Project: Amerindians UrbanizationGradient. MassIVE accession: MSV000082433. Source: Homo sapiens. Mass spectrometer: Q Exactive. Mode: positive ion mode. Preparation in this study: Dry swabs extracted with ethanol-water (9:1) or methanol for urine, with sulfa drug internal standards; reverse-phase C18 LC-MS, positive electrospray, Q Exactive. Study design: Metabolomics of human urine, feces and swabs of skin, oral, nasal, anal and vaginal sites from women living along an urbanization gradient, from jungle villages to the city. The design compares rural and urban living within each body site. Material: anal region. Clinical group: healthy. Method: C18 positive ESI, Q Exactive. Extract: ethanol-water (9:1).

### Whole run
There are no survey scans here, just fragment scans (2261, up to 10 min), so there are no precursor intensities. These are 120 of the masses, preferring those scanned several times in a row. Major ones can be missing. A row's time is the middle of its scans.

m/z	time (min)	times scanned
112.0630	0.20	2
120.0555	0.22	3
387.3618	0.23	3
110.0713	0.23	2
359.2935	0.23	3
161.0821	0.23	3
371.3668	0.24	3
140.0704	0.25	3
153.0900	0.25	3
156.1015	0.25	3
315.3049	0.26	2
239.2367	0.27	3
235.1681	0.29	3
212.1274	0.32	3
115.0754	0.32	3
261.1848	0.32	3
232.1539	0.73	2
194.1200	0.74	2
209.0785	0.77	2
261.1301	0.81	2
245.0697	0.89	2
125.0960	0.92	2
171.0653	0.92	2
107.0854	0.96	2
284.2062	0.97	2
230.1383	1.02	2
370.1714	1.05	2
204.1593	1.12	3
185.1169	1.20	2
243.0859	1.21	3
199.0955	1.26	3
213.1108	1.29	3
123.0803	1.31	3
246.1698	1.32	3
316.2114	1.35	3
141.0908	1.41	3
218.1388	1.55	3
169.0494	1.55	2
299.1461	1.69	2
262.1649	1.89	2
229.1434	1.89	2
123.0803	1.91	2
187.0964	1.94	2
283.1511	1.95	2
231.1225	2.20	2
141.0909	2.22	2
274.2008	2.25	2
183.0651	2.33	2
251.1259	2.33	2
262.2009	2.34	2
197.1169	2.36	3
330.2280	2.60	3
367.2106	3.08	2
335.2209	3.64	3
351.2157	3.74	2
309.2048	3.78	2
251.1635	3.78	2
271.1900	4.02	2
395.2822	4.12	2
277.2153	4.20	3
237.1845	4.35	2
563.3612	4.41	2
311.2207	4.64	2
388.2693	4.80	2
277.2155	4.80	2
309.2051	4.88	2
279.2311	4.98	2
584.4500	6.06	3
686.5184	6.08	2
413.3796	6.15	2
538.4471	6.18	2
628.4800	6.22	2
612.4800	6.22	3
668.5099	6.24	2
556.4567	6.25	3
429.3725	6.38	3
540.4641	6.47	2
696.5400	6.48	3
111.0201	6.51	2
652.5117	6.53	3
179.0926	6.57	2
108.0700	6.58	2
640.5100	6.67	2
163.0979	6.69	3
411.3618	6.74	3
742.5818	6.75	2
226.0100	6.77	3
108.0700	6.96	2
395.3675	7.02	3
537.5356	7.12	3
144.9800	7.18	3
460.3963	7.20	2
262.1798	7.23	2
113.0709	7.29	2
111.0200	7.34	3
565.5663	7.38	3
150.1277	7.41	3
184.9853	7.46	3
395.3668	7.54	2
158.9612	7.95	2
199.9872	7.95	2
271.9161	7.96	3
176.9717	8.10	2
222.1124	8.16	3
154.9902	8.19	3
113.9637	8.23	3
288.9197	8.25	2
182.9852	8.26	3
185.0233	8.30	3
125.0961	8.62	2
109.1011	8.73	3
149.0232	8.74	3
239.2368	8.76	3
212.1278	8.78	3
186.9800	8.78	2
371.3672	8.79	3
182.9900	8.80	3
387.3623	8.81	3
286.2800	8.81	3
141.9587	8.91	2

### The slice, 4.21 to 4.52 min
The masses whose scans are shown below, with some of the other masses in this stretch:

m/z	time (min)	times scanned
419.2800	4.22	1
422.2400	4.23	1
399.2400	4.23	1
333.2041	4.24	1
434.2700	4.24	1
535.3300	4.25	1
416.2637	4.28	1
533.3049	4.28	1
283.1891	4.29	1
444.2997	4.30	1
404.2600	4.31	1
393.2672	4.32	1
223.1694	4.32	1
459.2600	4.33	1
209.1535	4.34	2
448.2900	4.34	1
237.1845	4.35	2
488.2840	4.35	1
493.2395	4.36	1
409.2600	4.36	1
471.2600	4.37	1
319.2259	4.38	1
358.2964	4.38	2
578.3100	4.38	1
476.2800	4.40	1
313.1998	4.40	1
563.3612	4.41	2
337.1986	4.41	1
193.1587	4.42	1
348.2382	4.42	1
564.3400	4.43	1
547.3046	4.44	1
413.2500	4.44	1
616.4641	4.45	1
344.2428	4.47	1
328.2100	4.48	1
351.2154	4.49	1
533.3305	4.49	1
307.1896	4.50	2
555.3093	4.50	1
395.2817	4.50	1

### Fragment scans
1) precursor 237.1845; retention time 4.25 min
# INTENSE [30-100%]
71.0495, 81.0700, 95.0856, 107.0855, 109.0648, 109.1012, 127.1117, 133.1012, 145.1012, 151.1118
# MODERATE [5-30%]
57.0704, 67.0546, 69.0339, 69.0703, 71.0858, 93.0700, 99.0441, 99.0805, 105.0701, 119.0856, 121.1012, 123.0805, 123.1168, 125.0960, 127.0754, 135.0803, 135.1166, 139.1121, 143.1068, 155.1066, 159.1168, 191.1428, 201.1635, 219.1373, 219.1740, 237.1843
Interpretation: Composition C15H25O2+; not identified further. (p = 1.00).
Annotated peaks: 57.0704 C4H9+; 67.0546 C5H7+; 69.0339 C4H5O+; 69.0703 C5H9+; 71.0495 C4H7O+; 71.0858 C5H11+; 81.0700 C6H9+; 93.0700 C7H9+; 95.0856 C7H11+; 99.0441 C5H7O2+; 99.0805 C6H11O+; 105.0701 C8H9+; 107.0855 C8H11+; 109.0648 C7H9O+; 109.1012 C8H13+; 119.0856 C9H11+; 123.1168 C9H15+; 127.0754 C7H11O2+; 127.1117 C8H15O+; 135.0803 C9H11O+; 139.1121 C9H15O+ (loss of C6H10O); 143.1068 C8H15O2+ (loss of C7H10); 151.1118 C10H15O+ (loss of C5H10O); 155.1066 C9H15O2+ (loss of C6H10); 159.1168 C12H15+; 191.1428 C13H19O+ (loss of C2H6O); 201.1635 C15H21+ (loss of 2 H2O); 219.1740 C15H23O+ (loss of H2O); 237.1843 precursor

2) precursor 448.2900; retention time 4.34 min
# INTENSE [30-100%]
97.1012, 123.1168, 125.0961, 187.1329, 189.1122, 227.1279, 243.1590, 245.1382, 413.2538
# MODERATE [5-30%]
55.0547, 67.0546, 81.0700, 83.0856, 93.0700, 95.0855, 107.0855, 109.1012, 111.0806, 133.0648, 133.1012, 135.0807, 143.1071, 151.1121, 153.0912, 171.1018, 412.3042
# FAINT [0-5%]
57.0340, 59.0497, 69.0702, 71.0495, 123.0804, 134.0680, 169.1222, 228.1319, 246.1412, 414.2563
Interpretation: Tentative composition C22H42NO8+.
Annotated peaks: 55.0547 C4H7+; 57.0340 C3H5O+; 59.0497 C3H7O+; 67.0546 C5H7+; 69.0702 C5H9+; 71.0495 C4H7O+; 81.0700 C6H9+; 83.0856 C6H11+; 93.0700 C7H9+; 95.0855 C7H11+; 97.1012 C7H13+; 107.0855 C8H11+; 109.1012 C8H13+; 111.0806 C7H11O+; 123.1168 C9H15+; 133.0648 C9H9O+; 135.0807 C9H11O+; 143.1071 C8H15O2+; 151.1121 C10H15O+; 153.0912 C9H13O2+; 169.1222 C10H17O2+; 171.1018 C9H15O3+; 187.1329 C10H19O3+; 189.1122 C9H17O4+; 227.1279 C12H19O4+; 243.1590 C13H23O4+; 245.1382 C12H21O5+; 413.2538 C22H37O7+ (loss of H2O + NH3)

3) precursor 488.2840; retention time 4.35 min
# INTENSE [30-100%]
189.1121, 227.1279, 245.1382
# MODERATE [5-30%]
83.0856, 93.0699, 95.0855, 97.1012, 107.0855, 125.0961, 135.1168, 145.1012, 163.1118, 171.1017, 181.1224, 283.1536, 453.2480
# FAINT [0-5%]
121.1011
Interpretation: Tentative composition C24H42NO9+. This ion alone may not settle the call. (p = 0.72).
Annotated peaks: 83.0856 C6H11+; 93.0699 C7H9+; 95.0855 C7H11+; 97.1012 C7H13+; 107.0855 C8H11+; 145.1012 C11H13+; 163.1118 C11H15O+; 171.1017 C9H15O3+; 181.1224 C11H17O2+; 189.1121 C9H17O4+; 227.1279 C12H19O4+; 245.1382 C12H21O5+; 283.1536 C15H23O5+; 453.2480 C24H37O8+ (loss of H2O + NH3)

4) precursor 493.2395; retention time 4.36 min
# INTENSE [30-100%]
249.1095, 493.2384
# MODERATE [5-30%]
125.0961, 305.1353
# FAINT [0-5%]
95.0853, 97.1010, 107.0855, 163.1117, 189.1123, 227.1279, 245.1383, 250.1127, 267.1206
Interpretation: Likely formula C24H38O9 ([M+Na]+, ion C24H38NaO9+). (p = 0.85).
Annotated peaks: 95.0853 C7H11+; 97.1010 C7H13+; 107.0855 C8H11+; 163.1117 C11H15O+; 189.1123 C9H17O4+; 227.1279 C12H19O4+; 245.1383 C12H21O5+; 249.1095 C12H18NaO4+; 267.1206 C12H20NaO5+; 305.1353 C15H22NaO5+; 493.2384 precursor

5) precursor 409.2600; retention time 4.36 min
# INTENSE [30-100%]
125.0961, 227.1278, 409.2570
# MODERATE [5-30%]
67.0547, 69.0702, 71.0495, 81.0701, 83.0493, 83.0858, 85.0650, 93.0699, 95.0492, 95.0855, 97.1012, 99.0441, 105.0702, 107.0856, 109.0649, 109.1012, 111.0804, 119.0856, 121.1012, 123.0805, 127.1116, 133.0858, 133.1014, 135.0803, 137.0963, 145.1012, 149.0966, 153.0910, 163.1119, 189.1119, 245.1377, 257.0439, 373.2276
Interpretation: Candidate ion formulas, none certain: C23H37O6+, score 0.60. If right, neutral C23H36O6, [M+H]+. If C23H37O6+: assigned product ions: 245.1377 C12H21O5+, 227.1278 C12H19O4+, 189.1119 C9H17O4+, 163.1119 C11H15O+, 153.0910 C9H13O2+, 149.0966 C10H13O+, 145.1012 C11H13+, 137.0963 C9H13O+, 135.0803 C9H11O+, 127.1116 C8H15O+, 119.0856 C9H11+, 111.0804 C7H11O+, 109.1012 C8H13+, 109.0649 C7H9O+, 107.0856 C8H11+, 105.0702 C8H9+, 99.0441 C5H7O2+, 97.1012 C7H13+, 95.0855 C7H11+, 95.0492 C6H7O+, 93.0699 C7H9+, 85.0650 C5H9O+, 83.0858 C6H11+, 83.0493 C5H7O+, 81.0701 C6H9+, 71.0495 C4H7O+, 69.0702 C5H9+, 67.0547 C5H7+. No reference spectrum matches.

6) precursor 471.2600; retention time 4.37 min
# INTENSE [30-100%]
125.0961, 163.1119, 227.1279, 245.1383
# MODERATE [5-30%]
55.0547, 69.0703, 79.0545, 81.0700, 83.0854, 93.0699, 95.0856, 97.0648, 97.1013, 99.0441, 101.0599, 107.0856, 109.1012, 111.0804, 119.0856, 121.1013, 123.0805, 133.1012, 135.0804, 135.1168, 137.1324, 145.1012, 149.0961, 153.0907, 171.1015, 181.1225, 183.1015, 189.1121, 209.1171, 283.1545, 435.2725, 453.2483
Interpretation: Appears at about the same time as scan 4, and the two masses fit one molecule, C24H38O9, as [M+Na]+ there and [M+H]+ here. That would make the ion C24H39O9+.
Annotated peaks: 55.0547 C4H7+; 69.0703 C5H9+; 79.0545 C6H7+; 81.0700 C6H9+; 83.0854 C6H11+; 93.0699 C7H9+; 95.0856 C7H11+; 97.0648 C6H9O+; 97.1013 C7H13+; 99.0441 C5H7O2+; 101.0599 C5H9O2+; 107.0856 C8H11+; 109.1012 C8H13+; 111.0804 C7H11O+; 119.0856 C9H11+; 135.0804 C9H11O+; 137.1324 C10H17+; 145.1012 C11H13+; 149.0961 C10H13O+; 153.0907 C9H13O2+; 163.1119 C11H15O+; 171.1015 C9H15O3+; 181.1225 C11H17O2+; 183.1015 C10H15O3+; 189.1121 C9H17O4+; 209.1171 C12H17O3+; 227.1279 C12H19O4+; 245.1383 C12H21O5+; 283.1545 C15H23O5+; 453.2483 C24H37O8+ (loss of H2O)

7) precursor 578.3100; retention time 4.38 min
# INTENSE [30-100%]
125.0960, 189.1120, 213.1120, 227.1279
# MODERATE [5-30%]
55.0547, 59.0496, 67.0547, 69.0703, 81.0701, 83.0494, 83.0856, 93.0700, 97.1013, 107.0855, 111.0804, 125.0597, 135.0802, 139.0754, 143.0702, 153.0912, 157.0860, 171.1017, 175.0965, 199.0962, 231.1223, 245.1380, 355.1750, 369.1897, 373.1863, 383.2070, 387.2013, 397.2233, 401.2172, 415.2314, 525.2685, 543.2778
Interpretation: Low-mass fragments fit 107.0855 C8H11+, 97.1013 C7H13+, 93.0700 C7H9+, 83.0856 C6H11+, 83.0494 C5H7O+, 81.0701 C6H9+, 69.0703 C5H9+, 67.0547 C5H7+, 59.0496 C3H7O+, 55.0547 C4H7+. Candidate ion formulas, none certain: C27H49NO10P+, score 0.17. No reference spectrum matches.

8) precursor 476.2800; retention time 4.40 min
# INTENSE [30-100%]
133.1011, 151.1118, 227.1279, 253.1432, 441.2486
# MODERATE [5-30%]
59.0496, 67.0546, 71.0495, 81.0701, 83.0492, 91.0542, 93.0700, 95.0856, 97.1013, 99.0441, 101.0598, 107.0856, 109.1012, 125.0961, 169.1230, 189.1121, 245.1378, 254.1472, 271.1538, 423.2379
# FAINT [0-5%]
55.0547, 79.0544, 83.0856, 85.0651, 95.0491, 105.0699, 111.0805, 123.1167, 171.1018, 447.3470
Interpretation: Low-mass fragments fit 169.1230 C10H17O2+, 109.1012 C8H13+, 107.0856 C8H11+, 101.0598 C5H9O2+, 97.1013 C7H13+, 95.0856 C7H11+, 93.0700 C7H9+, 91.0542 C7H7+, 81.0701 C6H9+, 71.0495 C4H7O+, 67.0546 C5H7+, 59.0496 C3H7O+. No confident formula. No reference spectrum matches.

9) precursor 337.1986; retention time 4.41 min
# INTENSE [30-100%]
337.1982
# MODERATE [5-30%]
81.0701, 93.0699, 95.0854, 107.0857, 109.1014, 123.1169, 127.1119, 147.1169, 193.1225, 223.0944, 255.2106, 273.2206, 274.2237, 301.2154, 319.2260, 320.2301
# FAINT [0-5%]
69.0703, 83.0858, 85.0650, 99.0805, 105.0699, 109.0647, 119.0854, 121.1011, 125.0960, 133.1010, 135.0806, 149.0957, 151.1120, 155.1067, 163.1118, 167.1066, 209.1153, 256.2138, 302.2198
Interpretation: Low-mass fragments fit 151.1120 C10H15O+, 147.1169 C11H15+, 135.0806 C9H11O+, 127.1119 C8H15O+, 123.1169 C9H15+, 119.0854 C9H11+, 109.1014 C8H13+, 107.0857 C8H11+, 105.0699 C8H9+, 95.0854 C7H11+, 93.0699 C7H9+, 85.0650 C5H9O+, 83.0858 C6H11+, 81.0701 C6H9+, 69.0703 C5H9+. No confident formula. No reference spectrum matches.

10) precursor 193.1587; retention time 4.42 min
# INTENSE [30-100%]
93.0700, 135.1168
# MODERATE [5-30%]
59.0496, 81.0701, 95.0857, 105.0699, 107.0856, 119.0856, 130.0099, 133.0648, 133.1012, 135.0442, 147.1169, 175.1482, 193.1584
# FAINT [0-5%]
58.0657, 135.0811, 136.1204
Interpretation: Likely formula C13H20O ([M+H]+, ion C13H21O+). (p = 0.77).
Possible structures for C13H20O [M+H]+ (probability): Ionone, CC(=O)C=CC1C(C)=CCCC1(C)C 0.09; 1-(3-methyl-6-prop-1-en-2-ylcyclohex-2-en-1-yl)propan-2-one, C=C(C)C1CCC(C)=CC1CC(C)=O 0.05; pseudoionone, CC(=O)C=CC=C(C)CCC=C(C)C 0.04; not listed 0.82
Annotated peaks: 59.0496 C3H7O+; 81.0701 C6H9+; 93.0700 C7H9+; 95.0857 C7H11+ (loss of C6H10O); 105.0699 C8H9+ (loss of C5H12O); 107.0856 C8H11+ (loss of C5H10O); 119.0856 C9H11+ (loss of C4H10O); 135.0811 C9H11O+ (loss of C4H10); 147.1169 C11H15+ (loss of C2H6O); 175.1482 C13H19+ (loss of H2O); 193.1584 precursor

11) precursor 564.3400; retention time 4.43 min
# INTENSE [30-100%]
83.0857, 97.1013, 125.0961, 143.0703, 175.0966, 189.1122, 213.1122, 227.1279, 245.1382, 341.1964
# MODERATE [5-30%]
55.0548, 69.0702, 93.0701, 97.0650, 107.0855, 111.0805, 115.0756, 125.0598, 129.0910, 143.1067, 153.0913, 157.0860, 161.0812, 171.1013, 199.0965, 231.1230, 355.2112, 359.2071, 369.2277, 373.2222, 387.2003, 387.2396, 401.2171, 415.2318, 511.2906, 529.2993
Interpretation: Tentative composition C27H50NO11+.
Annotated peaks: 55.0548 C4H7+; 69.0702 C5H9+; 83.0857 C6H11+; 93.0701 C7H9+; 97.0650 C6H9O+; 97.1013 C7H13+; 107.0855 C8H11+; 111.0805 C7H11O+; 115.0756 C6H11O2+; 125.0598 C7H9O2+; 129.0910 C7H13O2+; 143.0703 C7H11O3+; 143.1067 C8H15O2+; 153.0913 C9H13O2+; 157.0860 C8H13O3+; 161.0812 C7H13O4+; 171.1013 C9H15O3+; 175.0966 C8H15O4+; 189.1122 C9H17O4+; 199.0965 C10H15O4+; 213.1122 C11H17O4+; 227.1279 C12H19O4+; 231.1230 C11H19O5+; 245.1382 C12H21O5+; 341.1964 C18H29O6+; 355.2112 C19H31O6+; 359.2071 C18H31O7+; 369.2277 C20H33O6+; 373.2222 C19H33O7+; 387.2003 C19H31O8+; 387.2396 C20H35O7+; 401.2171 C20H33O8+; 415.2318 C21H35O8+; 511.2906 C27H43O9+ (loss of 2 H2O + NH3); 529.2993 C27H45O10+ (loss of H2O + NH3)

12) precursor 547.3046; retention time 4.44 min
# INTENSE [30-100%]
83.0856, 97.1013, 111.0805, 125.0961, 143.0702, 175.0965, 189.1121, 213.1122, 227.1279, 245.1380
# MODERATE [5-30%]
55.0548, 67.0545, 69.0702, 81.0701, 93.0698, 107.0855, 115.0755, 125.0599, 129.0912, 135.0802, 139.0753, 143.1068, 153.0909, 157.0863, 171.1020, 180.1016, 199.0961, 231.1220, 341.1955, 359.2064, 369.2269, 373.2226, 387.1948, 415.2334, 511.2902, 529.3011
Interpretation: Candidate ion formulas, none certain: C34H43O6+, score 0.56; C26H47N2O8S+, score 0.17. If C34H43O6+: peaks explained: 387.1948 C26H27O3+, 369.2269 C20H33O6+, 341.1955 C18H29O6+, 245.1380 C12H21O5+, 231.1220 C11H19O5+, 227.1279 C12H19O4+, 213.1122 C11H17O4+, 199.0961 C10H15O4+, 189.1121 C9H17O4+, 175.0965 C8H15O4+, 171.1020 C9H15O3+, 157.0863 C8H13O3+, 153.0909 C9H13O2+, 143.1068 C8H15O2+, 143.0702 C7H11O3+, 139.0753 C8H11O2+, 135.0802 C9H11O+, 129.0912 C7H13O2+, 125.0599 C7H9O2+, 115.0755 C6H11O2+, 111.0805 C7H11O+, 107.0855 C8H11+, 97.1013 C7H13+, 93.0698 C7H9+, 83.0856 C6H11+, 81.0701 C6H9+, 69.0702 C5H9+, 67.0545 C5H7+, 55.0548 C4H7+. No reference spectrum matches.

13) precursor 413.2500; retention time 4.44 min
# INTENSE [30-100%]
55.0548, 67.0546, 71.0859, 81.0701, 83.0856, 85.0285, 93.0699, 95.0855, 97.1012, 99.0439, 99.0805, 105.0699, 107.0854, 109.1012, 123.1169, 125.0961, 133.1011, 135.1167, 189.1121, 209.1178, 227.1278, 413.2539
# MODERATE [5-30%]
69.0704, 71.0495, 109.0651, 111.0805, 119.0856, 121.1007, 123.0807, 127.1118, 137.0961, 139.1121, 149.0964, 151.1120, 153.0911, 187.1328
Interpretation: Tentative composition C20H38NaO7+. This ion alone may not settle the call. (p = 0.71).
Annotated peaks: 55.0548 C4H7+; 67.0546 C5H7+; 69.0704 C5H9+; 71.0495 C4H7O+; 71.0859 C5H11+; 81.0701 C6H9+; 83.0856 C6H11+; 85.0285 C4H5O2+; 93.0699 C7H9+; 95.0855 C7H11+; 97.1012 C7H13+; 99.0439 C5H7O2+; 99.0805 C6H11O+; 105.0699 C8H9+; 107.0854 C8H11+; 109.0651 C7H9O+; 109.1012 C8H13+; 111.0805 C7H11O+; 119.0856 C9H11+; 123.1169 C9H15+; 127.1118 C8H15O+; 137.0961 C9H13O+; 139.1121 C9H15O+; 149.0964 C10H13O+; 151.1120 C10H15O+; 153.0911 C9H13O2+; 187.1328 C10H19O3+; 189.1121 C9H17O4+; 209.1178 C12H17O3+; 227.1278 C12H19O4+; 413.2539 precursor

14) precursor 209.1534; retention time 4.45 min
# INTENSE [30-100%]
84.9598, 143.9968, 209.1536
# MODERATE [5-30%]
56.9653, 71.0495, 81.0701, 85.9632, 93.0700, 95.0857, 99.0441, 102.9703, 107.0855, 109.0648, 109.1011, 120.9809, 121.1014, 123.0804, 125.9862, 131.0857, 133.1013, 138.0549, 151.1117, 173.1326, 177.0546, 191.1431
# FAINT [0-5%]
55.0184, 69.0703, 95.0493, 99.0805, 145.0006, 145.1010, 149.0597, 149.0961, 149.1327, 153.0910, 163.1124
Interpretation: Likely formula C13H20O2 ([M+H]+, ion C13H21O2+). Some main peaks are unassigned, so the spectrum may be mixed.

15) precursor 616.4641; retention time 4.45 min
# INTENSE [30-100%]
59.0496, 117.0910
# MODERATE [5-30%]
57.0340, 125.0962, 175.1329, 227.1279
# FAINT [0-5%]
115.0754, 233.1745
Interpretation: [M+NH4]+ of C30H62O11, probably PPG (10), CC(O)COC(C)COC(C)COC(C)COC(C)COC(C)COC(C)COC(C)COC(C)COC(C)CO. (p = 0.80). Class: Organooxygen compounds.
Possible structures for C30H62O11 [M+NH4]+ (probability): PPG (10), CC(O)COC(C)COC(C)COC(C)COC(C)COC(C)COC(C)COC(C)COC(C)COC(C)CO 0.80; CC(O)COC(C)COC(C)COC(C)COC(C)COCC(C)OCC(C)OCC(C)OCC(C)OCC(C)O 0.06; not listed 0.14
Annotated peaks: 57.0340 C3H5O+; 59.0496 C3H7O+; 115.0754 C6H11O2+; 117.0910 C6H13O2+; 175.1329 C9H19O3+; 227.1279 C12H19O4+; 233.1745 C12H25O4+

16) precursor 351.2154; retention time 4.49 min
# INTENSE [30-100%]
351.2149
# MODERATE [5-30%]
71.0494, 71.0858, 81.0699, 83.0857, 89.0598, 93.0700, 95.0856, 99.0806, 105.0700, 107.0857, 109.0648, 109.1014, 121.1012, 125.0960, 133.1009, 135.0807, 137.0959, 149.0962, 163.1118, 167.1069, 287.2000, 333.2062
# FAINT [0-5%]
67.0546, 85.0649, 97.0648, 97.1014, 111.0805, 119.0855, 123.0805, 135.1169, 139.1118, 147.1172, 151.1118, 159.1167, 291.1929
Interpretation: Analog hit: FA 18:3;O2 | [M+H-H2O]+ | delta +58.0055 | +C2H2O2. (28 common, 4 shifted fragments) Ion formula C20H31O5+. The link is tentative.
Annotated peaks: 67.0546 C5H7+; 71.0494 C4H7O+; 81.0699 C6H9+; 83.0857 C6H11+; 85.0649 C5H9O+; 93.0700 C7H9+; 95.0856 C7H11+; 97.0648 C6H9O+; 97.1014 C7H13+; 105.0700 C8H9+; 107.0857 C8H11+; 109.0648 C7H9O+; 109.1014 C8H13+; 111.0805 C7H11O+; 119.0855 C9H11+; 135.0807 C9H11O+; 137.0959 C9H13O+; 147.1172 C11H15+; 149.0962 C10H13O+; 151.1118 C10H15O+; 159.1167 C12H15+; 163.1118 C11H15O+; 167.1069 C10H15O2+; 333.2062 C20H29O4+ (loss of H2O); 351.2149 precursor

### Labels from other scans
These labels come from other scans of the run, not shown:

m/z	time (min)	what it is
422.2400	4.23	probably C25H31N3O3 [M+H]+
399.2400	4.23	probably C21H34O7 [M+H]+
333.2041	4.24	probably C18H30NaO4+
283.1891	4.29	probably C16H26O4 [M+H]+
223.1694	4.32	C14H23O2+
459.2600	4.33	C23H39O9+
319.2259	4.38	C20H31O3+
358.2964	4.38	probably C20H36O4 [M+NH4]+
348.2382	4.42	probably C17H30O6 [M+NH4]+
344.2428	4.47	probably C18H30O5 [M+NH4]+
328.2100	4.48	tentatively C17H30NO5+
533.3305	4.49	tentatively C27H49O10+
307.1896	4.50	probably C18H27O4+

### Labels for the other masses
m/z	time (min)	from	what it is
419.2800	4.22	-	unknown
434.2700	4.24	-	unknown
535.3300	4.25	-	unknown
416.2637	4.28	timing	probably [M+NH4]+ of the molecule that gives 399.2400 (C21H34O7)
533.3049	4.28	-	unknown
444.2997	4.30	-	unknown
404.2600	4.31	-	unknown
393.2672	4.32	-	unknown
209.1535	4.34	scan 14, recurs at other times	probably C13H20O2 [M+H]+ (the spectrum may be mixed) (perhaps background, or a peak's tail)
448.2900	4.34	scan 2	tentatively C22H42NO8+
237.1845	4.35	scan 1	C15H25O2+
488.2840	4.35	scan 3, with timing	probably [M+NH4]+ of the molecule that gives 471.2600 (C24H38O9)
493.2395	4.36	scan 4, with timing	probably [M+Na]+ of the molecule that gives 471.2600 (C24H38O9)
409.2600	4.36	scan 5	unknown
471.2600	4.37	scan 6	probably C24H38O9 [M+H]+
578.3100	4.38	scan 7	unknown
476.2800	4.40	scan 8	unknown
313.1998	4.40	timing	probably [M+H-H2O]+ of the molecule that gives 348.2382 (C17H30O6)
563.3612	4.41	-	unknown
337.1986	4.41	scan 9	unknown
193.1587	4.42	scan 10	probably C13H20O [M+H]+
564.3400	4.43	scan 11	tentatively C27H50NO11+
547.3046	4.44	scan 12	unknown
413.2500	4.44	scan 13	tentatively C20H38NaO7+
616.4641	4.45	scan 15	likely PPG (10), C30H62O11 [M+NH4]+, usually a lab contaminant
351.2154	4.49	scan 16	C20H31O5+
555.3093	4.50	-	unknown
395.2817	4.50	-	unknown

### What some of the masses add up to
- At 4.23 min, 2 masses probably come from one molecule, C21H34O7: 399.2400 [M+H]+ and 416.2637 [M+NH4]+.
- At 4.37 min, 3 masses probably come from one molecule, C24H38O9: 471.2600 [M+H]+, 493.2395 [M+Na]+ and 488.2840 [M+NH4]+.
- At 4.42 min, 2 masses probably come from one molecule, C17H30O6: 348.2382 [M+NH4]+ and 313.1998 [M+H-H2O]+.